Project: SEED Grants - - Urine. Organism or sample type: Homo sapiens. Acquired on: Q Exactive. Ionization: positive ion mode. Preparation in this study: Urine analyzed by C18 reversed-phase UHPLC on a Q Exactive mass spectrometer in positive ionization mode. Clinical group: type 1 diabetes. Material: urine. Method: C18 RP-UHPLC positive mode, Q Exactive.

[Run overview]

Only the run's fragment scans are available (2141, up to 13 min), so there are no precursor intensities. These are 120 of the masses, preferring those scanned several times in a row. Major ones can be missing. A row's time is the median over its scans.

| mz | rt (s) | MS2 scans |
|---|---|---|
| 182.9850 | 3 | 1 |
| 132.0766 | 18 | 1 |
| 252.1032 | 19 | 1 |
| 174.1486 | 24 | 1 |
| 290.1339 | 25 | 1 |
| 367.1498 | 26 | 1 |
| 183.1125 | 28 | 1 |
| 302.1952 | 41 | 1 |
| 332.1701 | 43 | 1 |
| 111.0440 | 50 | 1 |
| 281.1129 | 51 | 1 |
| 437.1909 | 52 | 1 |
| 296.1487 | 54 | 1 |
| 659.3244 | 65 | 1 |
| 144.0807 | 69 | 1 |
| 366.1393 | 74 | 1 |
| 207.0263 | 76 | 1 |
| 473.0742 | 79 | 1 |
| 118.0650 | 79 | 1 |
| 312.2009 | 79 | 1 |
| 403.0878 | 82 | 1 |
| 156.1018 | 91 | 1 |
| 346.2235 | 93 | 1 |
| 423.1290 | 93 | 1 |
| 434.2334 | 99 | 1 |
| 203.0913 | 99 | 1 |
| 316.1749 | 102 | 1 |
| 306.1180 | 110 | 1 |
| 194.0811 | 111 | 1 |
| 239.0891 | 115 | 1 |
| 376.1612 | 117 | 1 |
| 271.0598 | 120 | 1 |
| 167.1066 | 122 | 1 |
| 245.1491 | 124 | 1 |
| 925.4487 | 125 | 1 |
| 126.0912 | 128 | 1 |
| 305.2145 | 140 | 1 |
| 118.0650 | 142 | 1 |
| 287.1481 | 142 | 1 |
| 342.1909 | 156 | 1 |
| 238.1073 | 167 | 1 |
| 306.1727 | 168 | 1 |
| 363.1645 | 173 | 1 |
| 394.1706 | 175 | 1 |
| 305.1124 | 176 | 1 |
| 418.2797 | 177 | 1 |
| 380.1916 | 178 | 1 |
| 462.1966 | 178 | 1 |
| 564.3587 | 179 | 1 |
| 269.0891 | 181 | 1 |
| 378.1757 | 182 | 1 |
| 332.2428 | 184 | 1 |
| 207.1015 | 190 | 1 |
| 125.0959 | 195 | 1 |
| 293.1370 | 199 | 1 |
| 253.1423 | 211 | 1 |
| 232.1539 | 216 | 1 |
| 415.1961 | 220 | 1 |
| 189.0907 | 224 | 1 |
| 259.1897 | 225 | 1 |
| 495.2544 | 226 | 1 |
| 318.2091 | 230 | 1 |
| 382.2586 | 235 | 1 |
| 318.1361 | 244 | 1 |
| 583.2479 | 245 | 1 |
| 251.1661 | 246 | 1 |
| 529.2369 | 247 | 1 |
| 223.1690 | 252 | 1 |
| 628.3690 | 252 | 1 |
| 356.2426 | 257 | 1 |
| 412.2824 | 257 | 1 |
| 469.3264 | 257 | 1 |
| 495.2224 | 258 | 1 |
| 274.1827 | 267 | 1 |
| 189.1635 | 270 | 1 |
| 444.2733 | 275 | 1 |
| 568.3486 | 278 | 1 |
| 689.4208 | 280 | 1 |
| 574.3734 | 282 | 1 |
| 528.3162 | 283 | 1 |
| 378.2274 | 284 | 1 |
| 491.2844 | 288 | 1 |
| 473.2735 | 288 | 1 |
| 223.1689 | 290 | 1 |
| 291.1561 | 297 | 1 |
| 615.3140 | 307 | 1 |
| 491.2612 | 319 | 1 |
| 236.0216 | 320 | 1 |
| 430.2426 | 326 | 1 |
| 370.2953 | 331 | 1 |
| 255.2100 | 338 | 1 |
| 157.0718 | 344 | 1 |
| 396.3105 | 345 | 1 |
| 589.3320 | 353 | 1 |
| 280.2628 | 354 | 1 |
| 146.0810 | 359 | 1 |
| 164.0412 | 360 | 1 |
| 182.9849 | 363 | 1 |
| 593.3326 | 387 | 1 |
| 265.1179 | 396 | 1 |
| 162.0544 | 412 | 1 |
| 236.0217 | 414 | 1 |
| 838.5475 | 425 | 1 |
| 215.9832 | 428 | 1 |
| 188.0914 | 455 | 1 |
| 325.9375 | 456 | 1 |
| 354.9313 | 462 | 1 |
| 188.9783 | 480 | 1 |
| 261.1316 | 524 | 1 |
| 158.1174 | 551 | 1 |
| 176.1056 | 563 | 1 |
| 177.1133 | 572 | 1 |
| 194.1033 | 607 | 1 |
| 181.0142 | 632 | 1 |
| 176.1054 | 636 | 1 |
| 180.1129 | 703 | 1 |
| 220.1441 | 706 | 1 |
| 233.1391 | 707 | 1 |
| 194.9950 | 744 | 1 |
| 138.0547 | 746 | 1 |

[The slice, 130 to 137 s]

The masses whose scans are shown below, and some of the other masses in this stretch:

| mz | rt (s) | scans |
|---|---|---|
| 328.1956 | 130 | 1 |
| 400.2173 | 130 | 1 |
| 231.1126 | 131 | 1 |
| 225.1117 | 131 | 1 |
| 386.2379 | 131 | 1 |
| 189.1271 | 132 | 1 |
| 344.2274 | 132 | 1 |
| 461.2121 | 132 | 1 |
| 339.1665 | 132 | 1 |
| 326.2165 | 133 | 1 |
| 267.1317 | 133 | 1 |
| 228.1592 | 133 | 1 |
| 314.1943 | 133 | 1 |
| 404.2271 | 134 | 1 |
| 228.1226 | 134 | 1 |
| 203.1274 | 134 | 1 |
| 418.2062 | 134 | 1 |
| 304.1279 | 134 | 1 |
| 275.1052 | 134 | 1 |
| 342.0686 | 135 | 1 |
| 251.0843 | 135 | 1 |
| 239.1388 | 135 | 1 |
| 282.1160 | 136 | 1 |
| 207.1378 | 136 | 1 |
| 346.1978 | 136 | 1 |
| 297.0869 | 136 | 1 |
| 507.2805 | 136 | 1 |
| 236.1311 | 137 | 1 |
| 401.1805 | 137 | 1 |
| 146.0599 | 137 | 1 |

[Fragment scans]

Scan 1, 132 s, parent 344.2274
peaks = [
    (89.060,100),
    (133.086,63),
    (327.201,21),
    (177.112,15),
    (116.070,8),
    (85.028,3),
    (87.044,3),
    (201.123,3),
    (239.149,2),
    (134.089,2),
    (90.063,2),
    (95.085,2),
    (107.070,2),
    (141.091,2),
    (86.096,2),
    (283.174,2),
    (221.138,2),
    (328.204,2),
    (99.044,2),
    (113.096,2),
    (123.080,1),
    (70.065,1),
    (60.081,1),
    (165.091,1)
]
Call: C14H30O8, seen as [M+NH4]+; assigned to heptaethylene glycol, OCCOCCOCCOCCOCCOCCOCCO. (p = 0.96).
Structure candidates for C14H30O8 [M+NH4]+, most likely first:
- heptaethylene glycol, OCCOCCOCCOCCOCCOCCOCCO, p=0.96
- something else, p=0.04
Peak assignments:
- 89.060 = C4H9O2+ (piece *CCOCCO)
- 133.086 = C6H13O3+ (piece *CCOCCOCCO)
- 177.112 = C8H17O4+ (piece *CCOCCOCCOCCO)
- 327.201 = C14H31O8+ loss of NH3

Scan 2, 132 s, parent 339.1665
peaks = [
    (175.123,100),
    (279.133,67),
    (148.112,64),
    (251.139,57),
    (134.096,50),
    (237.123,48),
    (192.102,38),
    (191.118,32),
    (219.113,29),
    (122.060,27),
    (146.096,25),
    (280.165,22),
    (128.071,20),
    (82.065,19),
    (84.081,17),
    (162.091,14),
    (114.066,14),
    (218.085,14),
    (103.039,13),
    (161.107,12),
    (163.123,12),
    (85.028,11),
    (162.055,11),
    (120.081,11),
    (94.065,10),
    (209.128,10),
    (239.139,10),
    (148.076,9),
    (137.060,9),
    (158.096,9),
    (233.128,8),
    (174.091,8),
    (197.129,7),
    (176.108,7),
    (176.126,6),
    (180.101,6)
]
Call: Low-mass fragments fit 163.123 C10H15N2+, 161.107 C10H13N2+, 158.096 C11H12N+, 148.112 C10H14N+, 146.096 C10H12N+, 134.096 C9H12N+, 128.071 C6H10NO2+, 122.060 C7H8NO+, 120.081 C8H10N+, 114.066 C4H8N3O+, 103.039 C4H7O3+, 94.065 C6H8N+, 85.028 C4H5O2+, 84.081 C5H10N+, 82.065 C5H8N+. Commonly read as 84.081 (lysine or pipecolate immonium), though other structures fit. Candidate ion formulas, none certain: C15H23N4O5+ 0.10.

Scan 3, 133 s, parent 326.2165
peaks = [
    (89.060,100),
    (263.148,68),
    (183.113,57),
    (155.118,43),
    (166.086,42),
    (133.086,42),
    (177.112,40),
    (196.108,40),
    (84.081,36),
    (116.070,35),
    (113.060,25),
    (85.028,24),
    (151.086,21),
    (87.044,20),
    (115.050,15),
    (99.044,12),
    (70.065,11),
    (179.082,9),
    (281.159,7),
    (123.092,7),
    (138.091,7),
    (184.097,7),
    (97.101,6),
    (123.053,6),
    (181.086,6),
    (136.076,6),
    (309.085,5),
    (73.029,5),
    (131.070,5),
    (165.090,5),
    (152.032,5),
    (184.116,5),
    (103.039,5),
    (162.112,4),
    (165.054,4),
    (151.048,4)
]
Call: Composition C14H32NO7+; not identified further. Another ion of the same compound would help confirm this. (p = 0.96).
Peak assignments:
- 70.065 = C4H8N+
- 73.029 = C3H5O2+
- 84.081 = C5H10N+
- 85.028 = C4H5O2+
- 87.044 = C4H7O2+
- 89.060 = C4H9O2+
- 97.101 = C7H13+
- 99.044 = C5H7O2+
- 103.039 = C4H7O3+
- 113.060 = C6H9O2+
- 116.070 = C5H10NO2+
- 131.070 = C6H11O3+
- 133.086 = C6H13O3+
- 136.076 = C8H10NO+
- 138.091 = C8H12NO+
- 162.112 = C7H16NO3+
- 165.054 = C9H9O3+
- 165.090 = C10H13O2+
- 166.086 = C9H12NO2+
- 177.112 = C8H17O4+
- 263.148 = C12H23O6+
- 281.159 = C12H25O7+ loss of C2H7N

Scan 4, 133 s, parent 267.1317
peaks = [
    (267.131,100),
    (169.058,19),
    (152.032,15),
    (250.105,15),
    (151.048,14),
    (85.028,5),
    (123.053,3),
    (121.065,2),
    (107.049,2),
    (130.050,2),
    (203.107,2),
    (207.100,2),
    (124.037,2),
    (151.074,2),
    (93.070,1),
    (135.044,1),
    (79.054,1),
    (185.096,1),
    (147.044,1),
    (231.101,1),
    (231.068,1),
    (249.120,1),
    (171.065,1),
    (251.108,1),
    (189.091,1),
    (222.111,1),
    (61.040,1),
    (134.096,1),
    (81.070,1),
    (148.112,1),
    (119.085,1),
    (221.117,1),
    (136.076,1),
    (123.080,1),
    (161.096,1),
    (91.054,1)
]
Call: Likely hexanoylglutamine, CCCCCC(=O)NC(CCC(N)=O)C(=O)O or a close isomer (C11H20N2O4, [M+Na]+). (p = 0.87).
Structure candidates for C11H20N2O4 [M+Na]+, most likely first:
- hexanoylglutamine, CCCCCC(=O)NC(CCC(N)=O)C(=O)O, p=0.35
- isocaproylglutamine, CC(C)CCC(=O)NC(CCC(N)=O)C(=O)O, p=0.07
- something else, p=0.58
Peak assignments:
- 79.054 = C6H7+
- 81.070 = C6H9+
- 85.028 = C4H5O2+
- 93.070 = C7H9+
- 107.049 = C7H7O+
- 119.085 = C9H11+
- 121.065 = C8H9O+
- 123.053 = C4H8N2NaO+
- 123.080 = C8H11O+
- 124.037 = C4H7NNaO2+
- 130.050 = C5H8NO3+
- 134.096 = C9H12N+
- 135.044 = C8H7O2+
- 136.076 = C8H10NO+
- 147.044 = C9H7O2+
- 148.112 = C10H14N+
- 151.048 = C5H8N2NaO2+
- 151.074 = C9H11O2+
- 152.032 = C5H7NNaO3+
- 169.058 = C5H10N2NaO3+ loss of C6H10O
- 207.100 = C10H16NaO3+ loss of CH4N2O
- 249.120 = C11H18N2NaO3+ loss of H2O
- 250.105 = C11H17NNaO4+ loss of NH3
- 267.131 = C11H20N2NaO4+ (precursor)

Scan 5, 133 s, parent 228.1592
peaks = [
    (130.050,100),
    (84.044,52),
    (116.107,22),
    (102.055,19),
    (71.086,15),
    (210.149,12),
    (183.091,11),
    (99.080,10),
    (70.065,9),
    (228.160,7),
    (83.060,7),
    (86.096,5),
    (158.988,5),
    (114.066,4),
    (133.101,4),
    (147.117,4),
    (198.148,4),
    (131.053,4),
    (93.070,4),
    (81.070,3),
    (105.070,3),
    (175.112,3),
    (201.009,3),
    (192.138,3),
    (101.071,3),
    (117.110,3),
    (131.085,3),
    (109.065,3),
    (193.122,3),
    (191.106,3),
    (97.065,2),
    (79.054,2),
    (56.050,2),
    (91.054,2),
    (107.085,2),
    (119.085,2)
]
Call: Composition C12H22NO3+; not identified further. (p = 0.98).
Structure candidates for C12H21NO3 [M+H]+, most likely first:
- CCCCCC(C)OC(=O)C1CCC(=O)N1 (in silico), p=0.11
- something else, p=0.89
Peak assignments:
- 70.065 = C4H8N+
- 71.086 = C5H11+
- 84.044 = C4H6NO+
- 86.096 = C5H12N+
- 99.080 = C6H11O+
- 102.055 = C4H8NO2+
- 116.107 = C6H14NO+
- 130.050 = C5H8NO3+ loss of C7H14
- 133.101 = C10H13+
- 147.117 = C11H15+
- 210.149 = C12H20NO2+ loss of H2O
- 228.160 = C12H22NO3+ (precursor)

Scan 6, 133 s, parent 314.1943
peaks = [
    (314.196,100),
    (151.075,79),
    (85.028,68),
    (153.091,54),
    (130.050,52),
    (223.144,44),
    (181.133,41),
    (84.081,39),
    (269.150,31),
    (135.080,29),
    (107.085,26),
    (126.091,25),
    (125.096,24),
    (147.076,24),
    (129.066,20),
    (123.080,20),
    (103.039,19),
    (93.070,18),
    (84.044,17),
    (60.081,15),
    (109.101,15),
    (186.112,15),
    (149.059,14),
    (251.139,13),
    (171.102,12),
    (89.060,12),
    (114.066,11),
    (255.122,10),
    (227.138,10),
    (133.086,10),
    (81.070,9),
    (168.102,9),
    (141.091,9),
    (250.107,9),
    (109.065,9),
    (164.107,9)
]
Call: acylcarnitine; CAR 9:2;O; C16H27NO5; [M+H]+.
Peak assignments:
- 60.081 = C3H10N+
- 81.070 = C6H9+
- 84.044 = C4H6NO+
- 84.081 = C5H10N+
- 85.028 = C4H5O2+
- 89.060 = C4H9O2+
- 93.070 = C7H9+
- 103.039 = C4H7O3+
- 107.085 = C8H11+
- 109.065 = C7H9O+
- 109.101 = C8H13+
- 123.080 = C8H11O+
- 125.096 = C8H13O+
- 126.091 = C7H12NO+
- 130.050 = C5H8NO3+
- 133.086 = C6H13O3+
- 135.080 = C9H11O+
- 141.091 = C8H13O2+
- 149.059 = C9H9O2+
- 151.075 = C9H11O2+
- 153.091 = C9H13O2+
- 164.107 = C10H14NO+
- 168.102 = C9H14NO2+
- 171.102 = C9H15O3+
- 186.112 = C9H16NO3+
- 255.122 = C13H19O5+ loss of C3H9N
- 314.196 = C16H28NO5+ (precursor)

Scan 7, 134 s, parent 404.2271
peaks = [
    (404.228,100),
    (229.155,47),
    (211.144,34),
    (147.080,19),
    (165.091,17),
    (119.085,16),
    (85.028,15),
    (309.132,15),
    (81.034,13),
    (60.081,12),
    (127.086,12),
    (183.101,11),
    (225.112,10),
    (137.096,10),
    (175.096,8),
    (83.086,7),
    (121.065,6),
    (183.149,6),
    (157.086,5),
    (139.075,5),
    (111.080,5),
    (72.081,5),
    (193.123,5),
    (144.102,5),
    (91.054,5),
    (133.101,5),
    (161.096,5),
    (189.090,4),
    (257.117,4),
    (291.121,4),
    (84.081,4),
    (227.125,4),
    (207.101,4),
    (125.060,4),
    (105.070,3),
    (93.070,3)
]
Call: Low-mass fragments fit 157.086 C8H13O3+, 144.102 C7H14NO2+, 137.096 C9H13O+, 133.101 C10H13+, 127.086 C6H11N2O+, 125.060 C7H9O2+, 121.065 C8H9O+, 119.085 C9H11+, 111.080 C7H11O+, 105.070 C8H9+, 93.070 C7H9+, 91.054 C7H7+, 85.028 C4H5O2+, 84.081 C5H10N+, 83.086 C6H11+, 81.034 C5H5O+, 72.081 C4H10N+, 60.081 C3H10N+. Commonly read as 85.028 (the acylcarnitine marker), though other structures fit.

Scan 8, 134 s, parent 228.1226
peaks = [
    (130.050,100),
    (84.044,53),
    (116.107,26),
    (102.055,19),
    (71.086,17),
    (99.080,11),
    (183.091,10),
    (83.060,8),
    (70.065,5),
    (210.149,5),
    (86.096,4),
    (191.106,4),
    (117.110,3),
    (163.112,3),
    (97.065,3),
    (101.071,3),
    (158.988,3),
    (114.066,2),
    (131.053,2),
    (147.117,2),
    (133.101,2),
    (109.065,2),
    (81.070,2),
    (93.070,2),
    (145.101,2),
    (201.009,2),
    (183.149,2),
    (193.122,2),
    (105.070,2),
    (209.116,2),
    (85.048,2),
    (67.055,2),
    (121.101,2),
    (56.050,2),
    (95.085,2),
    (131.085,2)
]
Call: Composition C11H18NO4+; not identified further. (p = 1.00).
Peak assignments:
- 70.065 = C4H8N+
- 71.086 = C5H11+
- 84.044 = C4H6NO+
- 99.080 = C6H11O+
- 102.055 = C4H8NO2+
- 116.107 = C6H14NO+
- 130.050 = C5H8NO3+ loss of C6H10O

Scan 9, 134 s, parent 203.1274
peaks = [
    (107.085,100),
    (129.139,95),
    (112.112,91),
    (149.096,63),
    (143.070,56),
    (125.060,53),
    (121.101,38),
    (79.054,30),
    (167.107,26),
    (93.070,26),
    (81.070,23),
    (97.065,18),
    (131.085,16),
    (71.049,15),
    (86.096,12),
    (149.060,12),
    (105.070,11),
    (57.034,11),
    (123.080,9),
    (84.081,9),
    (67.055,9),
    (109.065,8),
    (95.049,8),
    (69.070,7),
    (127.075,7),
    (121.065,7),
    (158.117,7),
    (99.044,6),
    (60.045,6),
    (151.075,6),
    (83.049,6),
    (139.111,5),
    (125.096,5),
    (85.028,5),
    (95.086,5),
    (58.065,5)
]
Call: Neutral losses: 2 H2O to 167.107, 3 H2O to 149.096. Low-mass fragments fit 158.117 C8H16NO2+, 143.070 C7H11O3+, 129.139 C7H17N2+, 127.075 C7H11O2+, 125.096 C8H13O+, 112.112 C7H14N+, 99.044 C5H7O2+, 97.065 C6H9O+, 86.096 C5H12N+, 85.028 C4H5O2+, 84.081 C5H10N+, 83.049 C5H7O+, 81.070 C6H9+, 71.049 C4H7O+, 69.070 C5H9+, 67.055 C5H7+, 57.034 C3H5O+.

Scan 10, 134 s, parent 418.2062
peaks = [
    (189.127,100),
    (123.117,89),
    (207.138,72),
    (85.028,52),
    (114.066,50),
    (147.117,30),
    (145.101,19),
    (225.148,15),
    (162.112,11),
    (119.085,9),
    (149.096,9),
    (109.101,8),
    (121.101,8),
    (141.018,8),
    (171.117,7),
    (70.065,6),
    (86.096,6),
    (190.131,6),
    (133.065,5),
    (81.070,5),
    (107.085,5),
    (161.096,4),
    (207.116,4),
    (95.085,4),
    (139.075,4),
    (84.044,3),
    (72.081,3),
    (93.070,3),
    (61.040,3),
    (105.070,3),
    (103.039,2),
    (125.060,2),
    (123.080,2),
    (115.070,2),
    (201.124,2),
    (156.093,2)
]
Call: Ion C19H32NO9+, likely [M+NH4]+ of C19H28O9; structure open. (p = 0.99).
Peak assignments:
- 81.070 = C6H9+
- 85.028 = C4H5O2+
- 95.085 = C7H11+
- 107.085 = C8H11+
- 109.101 = C8H13+
- 119.085 = C9H11+
- 121.101 = C9H13+
- 123.117 = C9H15+
- 133.065 = C9H9O+
- 139.075 = C8H11O2+
- 141.018 = C6H5O4+
- 145.101 = C11H13+
- 147.117 = C11H15+
- 149.096 = C10H13O+
- 161.096 = C11H13O+
- 162.112 = C7H16NO3+
- 171.117 = C13H15+
- 189.127 = C13H17O+
- 207.116 = C16H15+
- 207.138 = C13H19O2+
- 225.148 = C13H21O3+

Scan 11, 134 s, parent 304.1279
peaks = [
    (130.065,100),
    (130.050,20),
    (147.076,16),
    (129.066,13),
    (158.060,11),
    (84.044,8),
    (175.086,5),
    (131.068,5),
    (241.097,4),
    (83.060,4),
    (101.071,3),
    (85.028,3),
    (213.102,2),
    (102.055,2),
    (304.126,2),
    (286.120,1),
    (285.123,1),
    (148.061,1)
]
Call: [M+H]+ of C15H17N3O4, probably indol-3-ylacetylglutamine, NC(=O)CCC(NC(=O)Cc1c[nH]c2ccccc12)C(=O)O. (p = 0.72).
Structure candidates for C15H17N3O4 [M+H]+, most likely first:
- indol-3-ylacetylglutamine, NC(=O)CCC(NC(=O)Cc1c[nH]c2ccccc12)C(=O)O, p=0.72
- something else, p=0.28
Peak assignments:
- 84.044 = C4H6NO+
- 129.066 = C5H9N2O2+
- 130.050 = C5H8NO3+ (piece *C(CCC(N)=O)C(=O)O)
- 130.065 = C9H8N+ indolylmethyl (quinolinium)
- 147.076 = C5H11N2O3+ (piece *NC(CCC(N)=O)C(=O)O)
- 158.060 = C10H8NO+ (piece *C(=O)Cc1c[nH]c2ccccc12)
- 175.086 = C10H11N2O+ (piece *NC(=O)Cc1c[nH]c2ccccc12)
- 241.097 = C14H13N2O2+ loss of CH5NO2
- 304.126 = C15H18N3O4+ (precursor)

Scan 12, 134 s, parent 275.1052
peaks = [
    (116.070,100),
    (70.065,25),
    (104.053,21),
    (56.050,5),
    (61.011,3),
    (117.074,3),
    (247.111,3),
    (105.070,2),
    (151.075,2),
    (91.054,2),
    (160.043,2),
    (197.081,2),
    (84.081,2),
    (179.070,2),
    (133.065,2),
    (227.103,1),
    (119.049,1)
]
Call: Ion C11H19N2O4S+, likely [M+H]+ of C11H18N2O4S; structure open. (p = 1.00). Likely class: Carboxylic acids and derivatives.
Structure candidates for C11H18N2O4S [M+H]+, most likely first:
- CSCCC(NC=O)C(=O)N1CCCC1C(=O)O (in silico), p=0.23
- something else, p=0.77
Peak assignments:
- 56.050 = C3H6N+
- 70.065 = C4H8N+
- 104.053 = C4H10NS+
- 116.070 = C5H10NO2+

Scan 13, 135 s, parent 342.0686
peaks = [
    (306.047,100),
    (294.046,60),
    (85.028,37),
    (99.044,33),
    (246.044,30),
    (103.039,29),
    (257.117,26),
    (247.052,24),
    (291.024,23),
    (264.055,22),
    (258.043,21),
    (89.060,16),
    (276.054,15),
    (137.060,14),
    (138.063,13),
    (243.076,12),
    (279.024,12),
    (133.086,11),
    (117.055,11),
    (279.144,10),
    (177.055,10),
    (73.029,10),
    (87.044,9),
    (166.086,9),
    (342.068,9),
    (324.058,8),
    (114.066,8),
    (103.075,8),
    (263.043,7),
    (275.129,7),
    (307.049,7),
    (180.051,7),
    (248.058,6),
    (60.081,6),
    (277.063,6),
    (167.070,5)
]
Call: Likely calcium adduct ion: CaC13H20NO5S+. (p = 0.55)

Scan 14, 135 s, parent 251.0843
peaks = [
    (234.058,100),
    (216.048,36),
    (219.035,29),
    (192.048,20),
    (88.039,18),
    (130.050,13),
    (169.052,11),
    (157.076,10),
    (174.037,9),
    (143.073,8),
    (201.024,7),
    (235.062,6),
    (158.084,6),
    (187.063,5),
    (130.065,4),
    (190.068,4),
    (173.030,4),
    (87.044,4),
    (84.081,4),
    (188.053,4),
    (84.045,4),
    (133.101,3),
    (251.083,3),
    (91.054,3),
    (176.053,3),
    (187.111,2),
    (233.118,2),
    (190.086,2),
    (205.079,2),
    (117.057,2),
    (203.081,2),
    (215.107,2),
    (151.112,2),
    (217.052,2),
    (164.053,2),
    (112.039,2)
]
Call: Ion C12H15N2O2S+, likely [M+H]+ of C12H14N2O2S; structure open. (p = 0.99).
Structure candidates for C12H14N2O2S [M+H]+, most likely first:
- CSc1[nH]c2ccccc2c1CC(N)C(=O)O (in silico), p=0.18
- something else, p=0.82
Peak assignments:
- 88.039 = C3H6NO2+
- 130.065 = C9H8N+
- 157.076 = C10H9N2+ loss of C2H6O2S
- 169.052 = C11H7NO+•
- 174.037 = C10H8NS+ loss of C2H7NO2
- 190.068 = C11H12NS+ loss of CH3NO2
- 192.048 = C10H10NOS+ loss of C2H5NO
- 216.048 = C12H10NOS+ loss of H2O + NH3
- 219.035 = C11H9NO2S+•
- 234.058 = C12H12NO2S+ loss of NH3
- 251.083 = C12H15N2O2S+ (precursor)

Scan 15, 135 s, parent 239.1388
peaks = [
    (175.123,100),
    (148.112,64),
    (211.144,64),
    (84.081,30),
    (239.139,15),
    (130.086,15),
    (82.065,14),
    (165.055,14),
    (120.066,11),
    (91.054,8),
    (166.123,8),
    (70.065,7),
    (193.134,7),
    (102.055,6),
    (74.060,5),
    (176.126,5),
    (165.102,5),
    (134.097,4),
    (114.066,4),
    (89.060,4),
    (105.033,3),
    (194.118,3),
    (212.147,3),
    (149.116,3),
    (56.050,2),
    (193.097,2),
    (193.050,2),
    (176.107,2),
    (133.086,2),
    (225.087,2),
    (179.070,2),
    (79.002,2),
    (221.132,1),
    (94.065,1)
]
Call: Ion formula probably C12H19N2O3+. (p = 0.82). Likely class: Carboxylic acids and derivatives.
Structure candidates for C12H18N2O3 [M+H]+, most likely first:
- 2-amino-6-(2-formyl-5-methylpyrrol-1-yl)hexanoic acid, Cc1ccc(C=O)n1CCCCC(N)C(=O)O (in silico), p=0.19
- something else, p=0.81
Peak assignments:
- 70.065 = C4H8N+
- 74.060 = C3H8NO+
- 82.065 = C5H8N+
- 84.081 = C5H10N+
- 91.054 = C7H7+
- 102.055 = C4H8NO2+
- 120.066 = C4H10NO3+
- 130.086 = C6H12NO2+
- 134.097 = C9H12N+
- 148.112 = C10H14N+ loss of C2H5NO3
- 165.055 = C9H9O3+ loss of C3H10N2
- 165.102 = C9H13N2O+ loss of C3H6O2
- 166.123 = C10H16NO+ loss of C2H3NO2
- 175.123 = C11H15N2+ loss of CH2O2 + H2O
- 193.134 = C11H17N2O+ loss of CH2O2
- 211.144 = C11H19N2O2+ loss of CO
- 239.139 = C12H19N2O3+ (precursor)

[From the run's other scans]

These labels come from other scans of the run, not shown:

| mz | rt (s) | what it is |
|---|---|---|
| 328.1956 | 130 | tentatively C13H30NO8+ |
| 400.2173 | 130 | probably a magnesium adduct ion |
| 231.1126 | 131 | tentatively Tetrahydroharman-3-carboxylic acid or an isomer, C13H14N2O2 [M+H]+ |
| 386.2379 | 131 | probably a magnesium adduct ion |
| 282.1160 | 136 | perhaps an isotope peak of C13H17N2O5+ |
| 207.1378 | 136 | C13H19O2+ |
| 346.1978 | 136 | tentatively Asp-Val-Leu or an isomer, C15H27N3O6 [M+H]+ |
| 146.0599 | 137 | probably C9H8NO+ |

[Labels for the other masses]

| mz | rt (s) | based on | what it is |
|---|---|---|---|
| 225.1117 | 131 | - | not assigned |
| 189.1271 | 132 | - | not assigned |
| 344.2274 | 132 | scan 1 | heptaethylene glycol, C14H30O8 [M+NH4]+, usually a lab contaminant |
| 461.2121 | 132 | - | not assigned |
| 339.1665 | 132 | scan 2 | not assigned |
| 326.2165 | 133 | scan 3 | probably C14H32NO7+ |
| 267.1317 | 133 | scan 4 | likely hexanoylglutamine or an isomer, C11H20N2O4 [M+Na]+ |
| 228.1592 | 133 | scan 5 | C12H22NO3+ |
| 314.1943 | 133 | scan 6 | CAR 9:2;O, C16H27NO5 [M+H]+ |
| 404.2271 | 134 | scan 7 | not assigned |
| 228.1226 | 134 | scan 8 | C11H18NO4+ |
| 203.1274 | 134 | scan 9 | not assigned |
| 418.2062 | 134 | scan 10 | probably C19H28O9 [M+NH4]+ |
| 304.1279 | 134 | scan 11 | likely indol-3-ylacetylglutamine, C15H17N3O4 [M+H]+ |
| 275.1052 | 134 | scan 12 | probably C11H18N2O4S [M+H]+ |
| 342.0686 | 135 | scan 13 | probably a calcium adduct ion |
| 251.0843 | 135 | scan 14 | probably C12H14N2O2S [M+H]+ |
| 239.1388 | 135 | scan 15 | tentatively C12H19N2O3+ |
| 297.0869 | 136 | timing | probably [M+Na]+ of the molecule that gives 275.1052 (C11H18N2O4S) |
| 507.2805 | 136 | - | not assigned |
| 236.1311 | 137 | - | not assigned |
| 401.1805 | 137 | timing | probably [M+H]+ of the molecule that gives 418.2062 (C19H28O9) |

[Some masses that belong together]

- At 134 s, 2 masses probably come from one molecule, C19H28O9: 418.2062 [M+NH4]+ and 401.1805 [M+H]+.
- At 134 s, 2 masses probably come from one molecule, C11H18N2O4S: 275.1052 [M+H]+ and 297.0869 [M+Na]+.